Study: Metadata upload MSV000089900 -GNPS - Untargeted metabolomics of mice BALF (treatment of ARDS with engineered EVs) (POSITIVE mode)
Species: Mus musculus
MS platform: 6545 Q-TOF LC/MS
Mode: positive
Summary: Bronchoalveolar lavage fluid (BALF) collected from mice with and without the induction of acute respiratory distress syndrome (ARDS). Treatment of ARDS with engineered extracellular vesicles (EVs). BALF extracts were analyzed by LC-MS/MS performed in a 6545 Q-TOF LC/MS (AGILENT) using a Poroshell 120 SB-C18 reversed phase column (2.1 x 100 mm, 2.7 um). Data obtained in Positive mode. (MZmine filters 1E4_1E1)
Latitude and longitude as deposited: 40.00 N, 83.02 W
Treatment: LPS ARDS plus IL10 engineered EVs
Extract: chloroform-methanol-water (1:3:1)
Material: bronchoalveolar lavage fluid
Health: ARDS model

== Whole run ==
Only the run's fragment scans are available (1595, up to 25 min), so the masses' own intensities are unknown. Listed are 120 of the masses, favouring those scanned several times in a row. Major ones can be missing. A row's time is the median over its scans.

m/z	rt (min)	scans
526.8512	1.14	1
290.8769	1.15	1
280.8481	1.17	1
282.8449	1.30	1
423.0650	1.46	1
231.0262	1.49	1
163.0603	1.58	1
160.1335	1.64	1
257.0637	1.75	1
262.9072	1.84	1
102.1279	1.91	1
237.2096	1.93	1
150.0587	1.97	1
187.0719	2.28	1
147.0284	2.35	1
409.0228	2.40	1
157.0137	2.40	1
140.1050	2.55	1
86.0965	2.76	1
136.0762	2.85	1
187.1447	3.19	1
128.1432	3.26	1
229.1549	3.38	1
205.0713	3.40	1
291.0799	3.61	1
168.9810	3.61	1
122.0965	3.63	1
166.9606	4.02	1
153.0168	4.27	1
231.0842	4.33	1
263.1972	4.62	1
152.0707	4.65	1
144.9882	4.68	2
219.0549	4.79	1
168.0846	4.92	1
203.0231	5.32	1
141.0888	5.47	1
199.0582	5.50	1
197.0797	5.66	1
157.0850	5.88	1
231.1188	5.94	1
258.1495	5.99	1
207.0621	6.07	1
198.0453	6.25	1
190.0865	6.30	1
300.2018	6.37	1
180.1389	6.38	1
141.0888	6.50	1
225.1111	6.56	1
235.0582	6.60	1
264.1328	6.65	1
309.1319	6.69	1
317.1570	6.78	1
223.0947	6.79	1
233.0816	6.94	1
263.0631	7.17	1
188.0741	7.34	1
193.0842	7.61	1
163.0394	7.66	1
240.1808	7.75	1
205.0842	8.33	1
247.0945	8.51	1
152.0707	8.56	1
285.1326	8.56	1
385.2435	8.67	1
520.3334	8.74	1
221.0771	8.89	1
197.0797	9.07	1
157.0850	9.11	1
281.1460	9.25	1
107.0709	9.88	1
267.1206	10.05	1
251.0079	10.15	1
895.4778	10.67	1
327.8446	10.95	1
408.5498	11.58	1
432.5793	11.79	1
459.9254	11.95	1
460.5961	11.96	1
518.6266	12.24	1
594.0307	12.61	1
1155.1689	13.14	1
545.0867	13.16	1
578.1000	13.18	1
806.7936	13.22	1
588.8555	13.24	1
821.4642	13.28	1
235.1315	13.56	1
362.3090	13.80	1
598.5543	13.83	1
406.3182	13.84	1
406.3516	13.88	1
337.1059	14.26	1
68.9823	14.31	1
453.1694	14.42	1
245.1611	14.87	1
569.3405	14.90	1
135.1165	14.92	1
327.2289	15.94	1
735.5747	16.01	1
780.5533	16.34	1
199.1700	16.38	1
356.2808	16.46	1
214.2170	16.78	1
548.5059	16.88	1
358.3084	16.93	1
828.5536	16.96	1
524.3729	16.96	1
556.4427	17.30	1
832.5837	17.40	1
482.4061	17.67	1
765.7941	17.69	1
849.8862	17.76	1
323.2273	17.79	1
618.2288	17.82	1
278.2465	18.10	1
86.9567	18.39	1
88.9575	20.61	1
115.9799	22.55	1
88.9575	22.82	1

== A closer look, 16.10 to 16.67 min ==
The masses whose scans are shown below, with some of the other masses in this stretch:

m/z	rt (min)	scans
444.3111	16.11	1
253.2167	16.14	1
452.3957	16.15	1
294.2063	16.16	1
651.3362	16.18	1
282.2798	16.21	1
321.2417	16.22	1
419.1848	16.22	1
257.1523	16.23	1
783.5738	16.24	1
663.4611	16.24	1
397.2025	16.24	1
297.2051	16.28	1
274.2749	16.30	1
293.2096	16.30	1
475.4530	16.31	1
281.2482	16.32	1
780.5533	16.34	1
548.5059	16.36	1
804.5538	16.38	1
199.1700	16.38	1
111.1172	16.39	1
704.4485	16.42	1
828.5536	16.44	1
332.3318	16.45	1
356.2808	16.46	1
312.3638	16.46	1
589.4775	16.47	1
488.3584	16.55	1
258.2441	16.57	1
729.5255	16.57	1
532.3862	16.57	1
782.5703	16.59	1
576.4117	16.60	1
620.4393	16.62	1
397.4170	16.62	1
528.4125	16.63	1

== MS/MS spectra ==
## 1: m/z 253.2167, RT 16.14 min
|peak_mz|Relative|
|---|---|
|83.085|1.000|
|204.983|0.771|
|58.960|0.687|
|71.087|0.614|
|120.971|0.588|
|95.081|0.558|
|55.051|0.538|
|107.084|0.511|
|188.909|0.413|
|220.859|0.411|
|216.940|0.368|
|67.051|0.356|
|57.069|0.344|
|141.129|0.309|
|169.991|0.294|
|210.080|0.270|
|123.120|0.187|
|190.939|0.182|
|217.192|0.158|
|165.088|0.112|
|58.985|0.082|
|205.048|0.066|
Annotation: Tentative composition C16H29O2+. Some main peaks are unassigned, so the spectrum may be mixed.

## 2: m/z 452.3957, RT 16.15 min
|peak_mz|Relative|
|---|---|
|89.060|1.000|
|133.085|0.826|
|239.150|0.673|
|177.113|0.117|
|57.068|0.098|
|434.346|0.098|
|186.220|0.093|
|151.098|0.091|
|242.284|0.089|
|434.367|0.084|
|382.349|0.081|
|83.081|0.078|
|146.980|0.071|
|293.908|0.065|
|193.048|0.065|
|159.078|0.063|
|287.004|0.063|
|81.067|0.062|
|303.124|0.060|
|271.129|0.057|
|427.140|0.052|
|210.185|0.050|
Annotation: Ion C24H54NO6+, likely [M+NH4]+ of C24H50O6; structure open. Likely class: Organooxygen compounds. This scan alone may not settle the call.
Peak assignments: m/z 210.185 C13H24NO+; m/z 239.150 C10H23O6+; m/z 242.284 C16H36N+
Structure candidates for C24H50O6 [M+NH4]+, most likely first: CCCCCCCCCCCCCCOCCOCCOCCOCCOCCO, p=0.44; none of these, p=0.56

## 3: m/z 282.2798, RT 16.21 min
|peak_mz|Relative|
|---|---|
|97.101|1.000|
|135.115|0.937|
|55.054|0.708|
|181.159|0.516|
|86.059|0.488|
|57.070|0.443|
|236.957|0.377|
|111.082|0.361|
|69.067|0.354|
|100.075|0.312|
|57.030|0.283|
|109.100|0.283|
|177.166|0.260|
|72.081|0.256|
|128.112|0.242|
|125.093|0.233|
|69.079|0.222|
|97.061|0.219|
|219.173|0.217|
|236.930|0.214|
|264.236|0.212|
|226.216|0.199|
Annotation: Composition C18H36NO+; not identified further.

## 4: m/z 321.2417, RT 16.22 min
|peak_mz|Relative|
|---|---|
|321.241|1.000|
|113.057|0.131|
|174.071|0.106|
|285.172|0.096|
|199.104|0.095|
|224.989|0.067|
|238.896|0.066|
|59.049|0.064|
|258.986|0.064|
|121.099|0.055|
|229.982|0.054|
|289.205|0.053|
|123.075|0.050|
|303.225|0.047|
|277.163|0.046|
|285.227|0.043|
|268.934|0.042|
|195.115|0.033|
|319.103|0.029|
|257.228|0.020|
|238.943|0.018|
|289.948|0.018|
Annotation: Tentative composition C18H34NaO3+. This ion alone may not settle the call.

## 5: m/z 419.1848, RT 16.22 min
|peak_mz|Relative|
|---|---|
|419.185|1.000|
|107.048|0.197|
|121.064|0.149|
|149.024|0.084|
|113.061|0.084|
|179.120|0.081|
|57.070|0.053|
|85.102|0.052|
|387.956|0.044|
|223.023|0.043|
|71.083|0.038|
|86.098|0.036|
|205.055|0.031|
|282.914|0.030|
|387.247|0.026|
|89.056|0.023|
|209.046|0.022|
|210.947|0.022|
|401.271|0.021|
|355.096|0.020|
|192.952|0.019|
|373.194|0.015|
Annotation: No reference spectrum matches. No confident formula.

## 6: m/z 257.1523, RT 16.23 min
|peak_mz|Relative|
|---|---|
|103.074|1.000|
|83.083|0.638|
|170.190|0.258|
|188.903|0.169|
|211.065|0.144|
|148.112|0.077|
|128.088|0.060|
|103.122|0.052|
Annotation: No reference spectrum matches. No confident formula.

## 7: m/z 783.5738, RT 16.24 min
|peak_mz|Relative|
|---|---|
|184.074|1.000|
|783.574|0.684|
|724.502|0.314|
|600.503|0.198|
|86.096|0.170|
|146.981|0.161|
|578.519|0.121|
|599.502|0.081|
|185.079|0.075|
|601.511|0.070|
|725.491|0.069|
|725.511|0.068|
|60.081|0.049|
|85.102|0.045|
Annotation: Tentative composition C42H82NNaO8P+. What was isolated is the M+1 isotope of that ion.

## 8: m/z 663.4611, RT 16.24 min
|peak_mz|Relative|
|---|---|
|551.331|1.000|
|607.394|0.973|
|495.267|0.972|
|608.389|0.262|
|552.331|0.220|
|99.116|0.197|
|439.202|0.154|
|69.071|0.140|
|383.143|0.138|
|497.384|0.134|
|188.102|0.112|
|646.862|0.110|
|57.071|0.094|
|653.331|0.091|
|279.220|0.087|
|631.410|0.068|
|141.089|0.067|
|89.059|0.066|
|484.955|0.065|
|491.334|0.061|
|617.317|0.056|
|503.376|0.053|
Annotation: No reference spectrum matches. No confident formula.

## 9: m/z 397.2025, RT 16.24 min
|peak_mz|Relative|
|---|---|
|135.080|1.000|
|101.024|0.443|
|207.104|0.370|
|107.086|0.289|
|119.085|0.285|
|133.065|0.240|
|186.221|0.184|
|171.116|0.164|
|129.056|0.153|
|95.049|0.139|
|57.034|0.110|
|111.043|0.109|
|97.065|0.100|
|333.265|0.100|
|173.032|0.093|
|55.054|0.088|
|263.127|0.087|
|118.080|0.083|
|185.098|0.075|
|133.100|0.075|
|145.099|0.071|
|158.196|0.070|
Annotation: Tentative composition C24H29O5+.
Peak assignments: m/z 55.054 C4H7+; m/z 57.034 C3H5O+; m/z 95.049 C6H7O+; m/z 97.065 C6H9O+; m/z 101.024 C4H5O3+; m/z 107.086 C8H11+; m/z 111.043 C6H7O2+; m/z 119.085 C9H11+; m/z 133.065 C9H9O+; m/z 133.100 C10H13+; m/z 135.080 C9H11O+; m/z 171.116 C13H15+; m/z 263.127 C15H19O4+

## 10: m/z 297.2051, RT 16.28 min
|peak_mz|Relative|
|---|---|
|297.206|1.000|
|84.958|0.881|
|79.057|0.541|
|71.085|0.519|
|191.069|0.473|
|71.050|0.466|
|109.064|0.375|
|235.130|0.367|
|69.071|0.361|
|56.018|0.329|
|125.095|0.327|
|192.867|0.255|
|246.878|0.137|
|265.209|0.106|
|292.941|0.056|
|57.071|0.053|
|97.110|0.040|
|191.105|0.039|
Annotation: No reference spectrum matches. No confident formula.

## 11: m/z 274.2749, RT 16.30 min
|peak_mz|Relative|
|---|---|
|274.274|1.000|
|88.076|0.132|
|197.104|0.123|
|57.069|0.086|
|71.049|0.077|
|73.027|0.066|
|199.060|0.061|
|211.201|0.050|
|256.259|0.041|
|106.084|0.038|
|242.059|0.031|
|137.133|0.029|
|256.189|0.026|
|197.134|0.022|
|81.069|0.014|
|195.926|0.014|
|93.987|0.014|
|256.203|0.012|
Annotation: Composition C16H36NO2+; not identified further.

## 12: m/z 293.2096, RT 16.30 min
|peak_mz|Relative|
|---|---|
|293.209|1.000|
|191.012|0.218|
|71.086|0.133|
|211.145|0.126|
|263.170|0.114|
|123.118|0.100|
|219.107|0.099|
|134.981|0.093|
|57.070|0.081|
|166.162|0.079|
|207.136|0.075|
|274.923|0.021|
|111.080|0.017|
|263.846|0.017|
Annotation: Tentative composition C16H30NaO3+. This ion alone may not settle the call.

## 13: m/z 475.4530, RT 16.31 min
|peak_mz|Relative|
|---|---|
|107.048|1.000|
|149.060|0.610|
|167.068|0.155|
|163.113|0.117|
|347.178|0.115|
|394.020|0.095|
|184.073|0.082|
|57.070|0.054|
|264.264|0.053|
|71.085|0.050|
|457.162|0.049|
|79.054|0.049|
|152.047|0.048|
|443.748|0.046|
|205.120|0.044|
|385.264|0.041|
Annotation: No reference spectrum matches. Tentative formulas, best first: C32H59O2+, score 0.62. If C32H59O2+: assigned ions: 107.048 C7H7O+, 79.054 C6H7+, 71.085 C5H11+, 57.070 C4H9+.

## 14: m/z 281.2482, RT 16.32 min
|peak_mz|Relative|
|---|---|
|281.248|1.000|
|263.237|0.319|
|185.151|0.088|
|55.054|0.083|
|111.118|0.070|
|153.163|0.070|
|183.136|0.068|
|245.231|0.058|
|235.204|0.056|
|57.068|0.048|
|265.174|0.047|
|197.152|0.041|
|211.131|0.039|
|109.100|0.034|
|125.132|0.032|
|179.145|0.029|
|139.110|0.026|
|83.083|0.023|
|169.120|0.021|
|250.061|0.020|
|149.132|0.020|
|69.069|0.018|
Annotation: Composition C18H33O2+; not identified further. This scan alone may not settle the call.
Peak assignments: m/z 55.054 C4H7+; m/z 69.069 C5H9+; m/z 111.118 C8H15+; m/z 125.132 C9H17+; m/z 149.132 C11H17+; m/z 153.163 C11H21+; m/z 263.237 C18H31O+; m/z 281.248 C18H33O2+ (precursor)

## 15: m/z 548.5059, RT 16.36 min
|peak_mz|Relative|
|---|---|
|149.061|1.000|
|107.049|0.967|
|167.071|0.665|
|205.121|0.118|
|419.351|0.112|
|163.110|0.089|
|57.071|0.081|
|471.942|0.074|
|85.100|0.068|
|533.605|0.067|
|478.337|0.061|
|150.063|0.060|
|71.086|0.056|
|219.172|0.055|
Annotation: [M+NH4]+ of C35H62O3; probably Irganox 1076, CCCCCCCCCCCCCCCCCCOC(=O)CCc1cc(C(C)(C)C)c(O)c(C(C)(C)C)c1 or a near isomer. Likely class: Fatty Acyls.
Peak assignments: m/z 57.071 C4H9+; m/z 71.086 C5H11+; m/z 107.049 C7H7O+; m/z 149.061 C9H9O2+; m/z 167.071 C9H11O3+; m/z 419.351 C27H47O3+

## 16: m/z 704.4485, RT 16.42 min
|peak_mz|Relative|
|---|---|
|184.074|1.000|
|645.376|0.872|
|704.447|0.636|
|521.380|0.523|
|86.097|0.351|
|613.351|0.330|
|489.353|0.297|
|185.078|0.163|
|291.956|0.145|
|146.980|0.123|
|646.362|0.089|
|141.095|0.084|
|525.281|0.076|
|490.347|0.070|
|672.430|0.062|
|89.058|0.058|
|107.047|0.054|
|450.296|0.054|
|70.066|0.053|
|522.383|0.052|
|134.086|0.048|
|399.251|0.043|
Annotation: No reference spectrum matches. No confident formula. Losses from the precursor: C3H9N to 645.376.

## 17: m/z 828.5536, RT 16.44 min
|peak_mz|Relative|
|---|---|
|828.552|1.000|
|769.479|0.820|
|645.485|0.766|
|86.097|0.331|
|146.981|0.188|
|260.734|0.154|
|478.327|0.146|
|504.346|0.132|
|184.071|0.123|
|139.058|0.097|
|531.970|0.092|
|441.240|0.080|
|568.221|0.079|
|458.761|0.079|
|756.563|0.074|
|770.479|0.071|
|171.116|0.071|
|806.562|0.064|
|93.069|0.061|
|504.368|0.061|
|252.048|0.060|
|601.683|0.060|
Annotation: Tentative composition C46H80NNaO8P+. Likely class: Glycerophospholipids.
Peak assignments: m/z 86.097 C5H12N+; m/z 93.069 C7H9+; m/z 146.981 C2H5NaO4P+; m/z 171.116 C13H15+; m/z 756.563 C44H80NNaO5P+; m/z 769.479 C43H71NaO8P+; m/z 770.479 C42H70NNaO8P+; m/z 828.552 C46H80NNaO8P+ (precursor)

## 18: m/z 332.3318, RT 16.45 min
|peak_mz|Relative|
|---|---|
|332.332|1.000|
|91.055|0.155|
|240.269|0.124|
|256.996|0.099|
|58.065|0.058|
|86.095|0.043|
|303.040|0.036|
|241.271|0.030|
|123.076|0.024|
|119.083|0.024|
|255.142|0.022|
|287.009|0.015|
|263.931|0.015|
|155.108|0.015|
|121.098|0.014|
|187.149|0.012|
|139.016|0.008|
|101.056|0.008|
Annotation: [M]+ of C23H42N; probably Benzyl-dimethyl-tetradecylammonium, CCCCCCCCCCCCCC[N+](C)(C)Cc1ccccc1 or a near isomer.
Peak assignments: m/z 58.065 C3H8N+; m/z 91.055 C7H7+; m/z 240.269 C16H34N+; m/z 332.332 C23H42N+ (precursor)
Structure candidates for C23H42N [M]+, most likely first: Benzyl-dimethyl-tetradecylammonium, CCCCCCCCCCCCCC[N+](C)(C)Cc1ccccc1, p=0.33; benzyl-dodecyl-diethylazanium, CCCCCCCCCCCC[N+](CC)(CC)Cc1ccccc1, p=0.03; none of these, p=0.64

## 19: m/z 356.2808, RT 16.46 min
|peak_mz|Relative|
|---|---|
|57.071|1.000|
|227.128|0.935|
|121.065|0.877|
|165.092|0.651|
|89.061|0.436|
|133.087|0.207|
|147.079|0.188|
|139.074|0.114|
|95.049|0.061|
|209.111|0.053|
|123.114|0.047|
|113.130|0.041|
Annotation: Likely CC(C)(C)CC(C)(C)c1ccc(OCCOCCOCCO)cc1 (C20H34O4, [M+NH4]+).
Peak assignments: m/z 57.071 C4H9+; m/z 95.049 C6H7O+; m/z 121.065 C8H9O+; m/z 165.092 C10H13O2+; m/z 227.128 C12H19O4+
Structure candidates for C20H34O4 [M+NH4]+, most likely first: CC(C)(C)CC(C)(C)c1ccc(OCCOCCOCCO)cc1, p=0.72; none of these, p=0.28

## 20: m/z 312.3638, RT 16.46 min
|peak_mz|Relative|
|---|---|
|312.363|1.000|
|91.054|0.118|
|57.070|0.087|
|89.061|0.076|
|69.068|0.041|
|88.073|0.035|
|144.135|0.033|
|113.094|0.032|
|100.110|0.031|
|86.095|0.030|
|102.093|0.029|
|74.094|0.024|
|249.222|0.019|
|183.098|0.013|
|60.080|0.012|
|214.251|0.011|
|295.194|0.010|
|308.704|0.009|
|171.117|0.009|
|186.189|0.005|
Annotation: Tentative composition C21H46N+. This scan alone may not settle the call.

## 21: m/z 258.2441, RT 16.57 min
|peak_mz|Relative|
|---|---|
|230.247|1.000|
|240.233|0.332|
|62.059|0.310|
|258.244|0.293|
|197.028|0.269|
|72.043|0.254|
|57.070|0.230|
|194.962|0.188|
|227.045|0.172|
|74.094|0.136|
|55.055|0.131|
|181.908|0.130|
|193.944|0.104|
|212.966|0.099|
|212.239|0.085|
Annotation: Tentative composition C15H32NO2+. This scan alone may not settle the call.
Peak assignments: m/z 55.055 C4H7+; m/z 57.070 C4H9+; m/z 212.239 C14H30N+; m/z 230.247 C14H32NO+; m/z 240.233 C15H30NO+; m/z 258.244 C15H32NO2+ (precursor)
Structure candidates for C15H31NO2 [M+H]+, most likely first: tradecamide, CN(C)C(=O)CCCCCCCCCCCCO, p=0.07; N-decyl-4-hydroxypentanamide, CCCCCCCCCCNC(=O)CCC(C)O, p=0.03; none of these, p=0.90

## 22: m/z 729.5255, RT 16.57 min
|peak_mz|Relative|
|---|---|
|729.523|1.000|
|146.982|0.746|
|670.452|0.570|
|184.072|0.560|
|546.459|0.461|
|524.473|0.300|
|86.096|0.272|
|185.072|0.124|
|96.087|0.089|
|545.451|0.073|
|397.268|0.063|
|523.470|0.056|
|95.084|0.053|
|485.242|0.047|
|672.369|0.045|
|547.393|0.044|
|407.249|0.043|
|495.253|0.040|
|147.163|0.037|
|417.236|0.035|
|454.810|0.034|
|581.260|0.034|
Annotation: Tentatively the lipid PC 30:0 (C38H76NO8P, [M+Na]+). What was isolated is the M+1 isotope of that ion.

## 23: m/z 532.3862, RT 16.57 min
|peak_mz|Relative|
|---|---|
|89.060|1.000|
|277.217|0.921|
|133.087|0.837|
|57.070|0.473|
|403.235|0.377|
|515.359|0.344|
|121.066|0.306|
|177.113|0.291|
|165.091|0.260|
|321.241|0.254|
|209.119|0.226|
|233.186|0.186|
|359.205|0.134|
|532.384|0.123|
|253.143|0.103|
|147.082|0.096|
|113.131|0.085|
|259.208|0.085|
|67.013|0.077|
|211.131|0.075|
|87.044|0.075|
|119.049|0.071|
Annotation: Likely CC(C)(C)CC(C)(C)c1ccc(OCCOCCOCCOCCOCCOCCOCCO)cc1 (C28H50O8, [M+NH4]+). Likely class: Benzene and substituted derivatives.
Peak assignments: m/z 57.070 C4H9+; m/z 87.044 C4H7O2+; m/z 119.049 C8H7O+; m/z 121.066 C8H9O+; m/z 165.091 C10H13O2+; m/z 209.119 C12H17O3+; m/z 253.143 C14H21O4+; m/z 259.208 C18H27O+; m/z 277.217 C18H29O2+; m/z 359.205 C18H31O7+; m/z 403.235 C20H35O8+; m/z 515.359 C28H51O8+; m/z 532.384 C28H54NO8+ (precursor)
Structure candidates for C28H50O8 [M+NH4]+, most likely first: CC(C)(C)CC(C)(C)c1ccc(OCCOCCOCCOCCOCCOCCOCCO)cc1, p=0.75; none of these, p=0.25

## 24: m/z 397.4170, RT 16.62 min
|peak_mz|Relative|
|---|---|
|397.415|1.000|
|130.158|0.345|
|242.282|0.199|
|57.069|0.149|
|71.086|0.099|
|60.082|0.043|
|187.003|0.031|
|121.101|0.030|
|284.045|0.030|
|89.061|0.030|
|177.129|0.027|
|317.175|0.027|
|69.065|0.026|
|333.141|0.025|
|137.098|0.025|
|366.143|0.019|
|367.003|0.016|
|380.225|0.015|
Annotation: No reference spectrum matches. No confident formula.

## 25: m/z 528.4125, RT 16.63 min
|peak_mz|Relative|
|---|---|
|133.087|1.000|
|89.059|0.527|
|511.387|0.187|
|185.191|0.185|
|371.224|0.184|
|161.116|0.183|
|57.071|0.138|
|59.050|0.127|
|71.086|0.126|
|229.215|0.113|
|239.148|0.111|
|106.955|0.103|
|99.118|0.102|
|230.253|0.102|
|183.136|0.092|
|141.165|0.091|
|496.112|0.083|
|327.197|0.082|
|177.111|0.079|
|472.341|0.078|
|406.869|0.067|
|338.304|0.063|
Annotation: Tentatively CCCCCCCCCCOCCOCCOCCOCCOCCOCCOCCOCCO or a related isomer (C26H54O9, [M+NH4]+). Likely class: Organooxygen compounds.
Peak assignments: m/z 57.071 C4H9+; m/z 71.086 C5H11+; m/z 89.059 C4H9O2+; m/z 99.118 C7H15+; m/z 133.087 C6H13O3+; m/z 161.116 C8H17O3+; m/z 185.191 C12H25O+; m/z 239.148 C10H23O6+; m/z 511.387 C26H55O9+

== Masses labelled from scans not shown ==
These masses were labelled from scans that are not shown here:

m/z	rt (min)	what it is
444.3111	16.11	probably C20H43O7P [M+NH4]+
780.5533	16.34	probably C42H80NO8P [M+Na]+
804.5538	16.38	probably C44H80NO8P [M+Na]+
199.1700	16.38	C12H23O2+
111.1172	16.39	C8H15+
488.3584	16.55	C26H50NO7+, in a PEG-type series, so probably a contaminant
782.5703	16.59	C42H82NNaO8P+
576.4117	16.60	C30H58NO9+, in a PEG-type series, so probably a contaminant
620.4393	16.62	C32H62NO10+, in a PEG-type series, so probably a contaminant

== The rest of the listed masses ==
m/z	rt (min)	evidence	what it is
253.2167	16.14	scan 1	tentatively C16H29O2+ (the spectrum may be mixed)
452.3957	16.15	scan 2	probably C24H50O6 [M+NH4]+
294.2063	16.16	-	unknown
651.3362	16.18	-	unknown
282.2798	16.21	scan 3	probably C18H36NO+
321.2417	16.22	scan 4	tentatively C18H34NaO3+
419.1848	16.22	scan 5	unknown
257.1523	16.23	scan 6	unknown
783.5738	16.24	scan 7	perhaps an isotope peak of C42H82NNaO8P+
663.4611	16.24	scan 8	unknown
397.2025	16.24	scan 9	tentatively C24H29O5+
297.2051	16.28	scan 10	unknown
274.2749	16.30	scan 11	probably C16H36NO2+
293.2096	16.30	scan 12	tentatively C16H30NaO3+
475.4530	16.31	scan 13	unknown
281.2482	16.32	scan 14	probably C18H33O2+
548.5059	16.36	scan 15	likely Irganox 1076 or an isomer, C35H62O3 [M+NH4]+, usually a lab contaminant
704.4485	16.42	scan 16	unknown
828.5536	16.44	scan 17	tentatively C46H80NNaO8P+
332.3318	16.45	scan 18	likely Benzyl-dimethyl-tetradecylammonium or an isomer, C23H42N [M]+, usually a lab contaminant
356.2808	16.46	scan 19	likely CC(C)(C)CC(C)(C)c1ccc(OCCOCCOCCO)cc1, C20H34O4 [M+NH4]+, usually a lab contaminant
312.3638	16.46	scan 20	tentatively C21H46N+
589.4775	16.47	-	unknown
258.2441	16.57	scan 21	tentatively C15H32NO2+
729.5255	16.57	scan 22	perhaps an isotope peak of C38H76NNaO8P+
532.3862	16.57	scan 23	likely CC(C)(C)CC(C)(C)c1ccc(OCCOCCOCCOCCOCCOCCOCCO)cc1, C28H50O8 [M+NH4]+, usually a lab contaminant
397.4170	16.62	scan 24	unknown
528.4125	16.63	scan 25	tentatively CCCCCCCCCCOCCOCCOCCOCCOCCOCCOCCOCCO or an isomer, C26H54O9 [M+NH4]+, usually a lab contaminant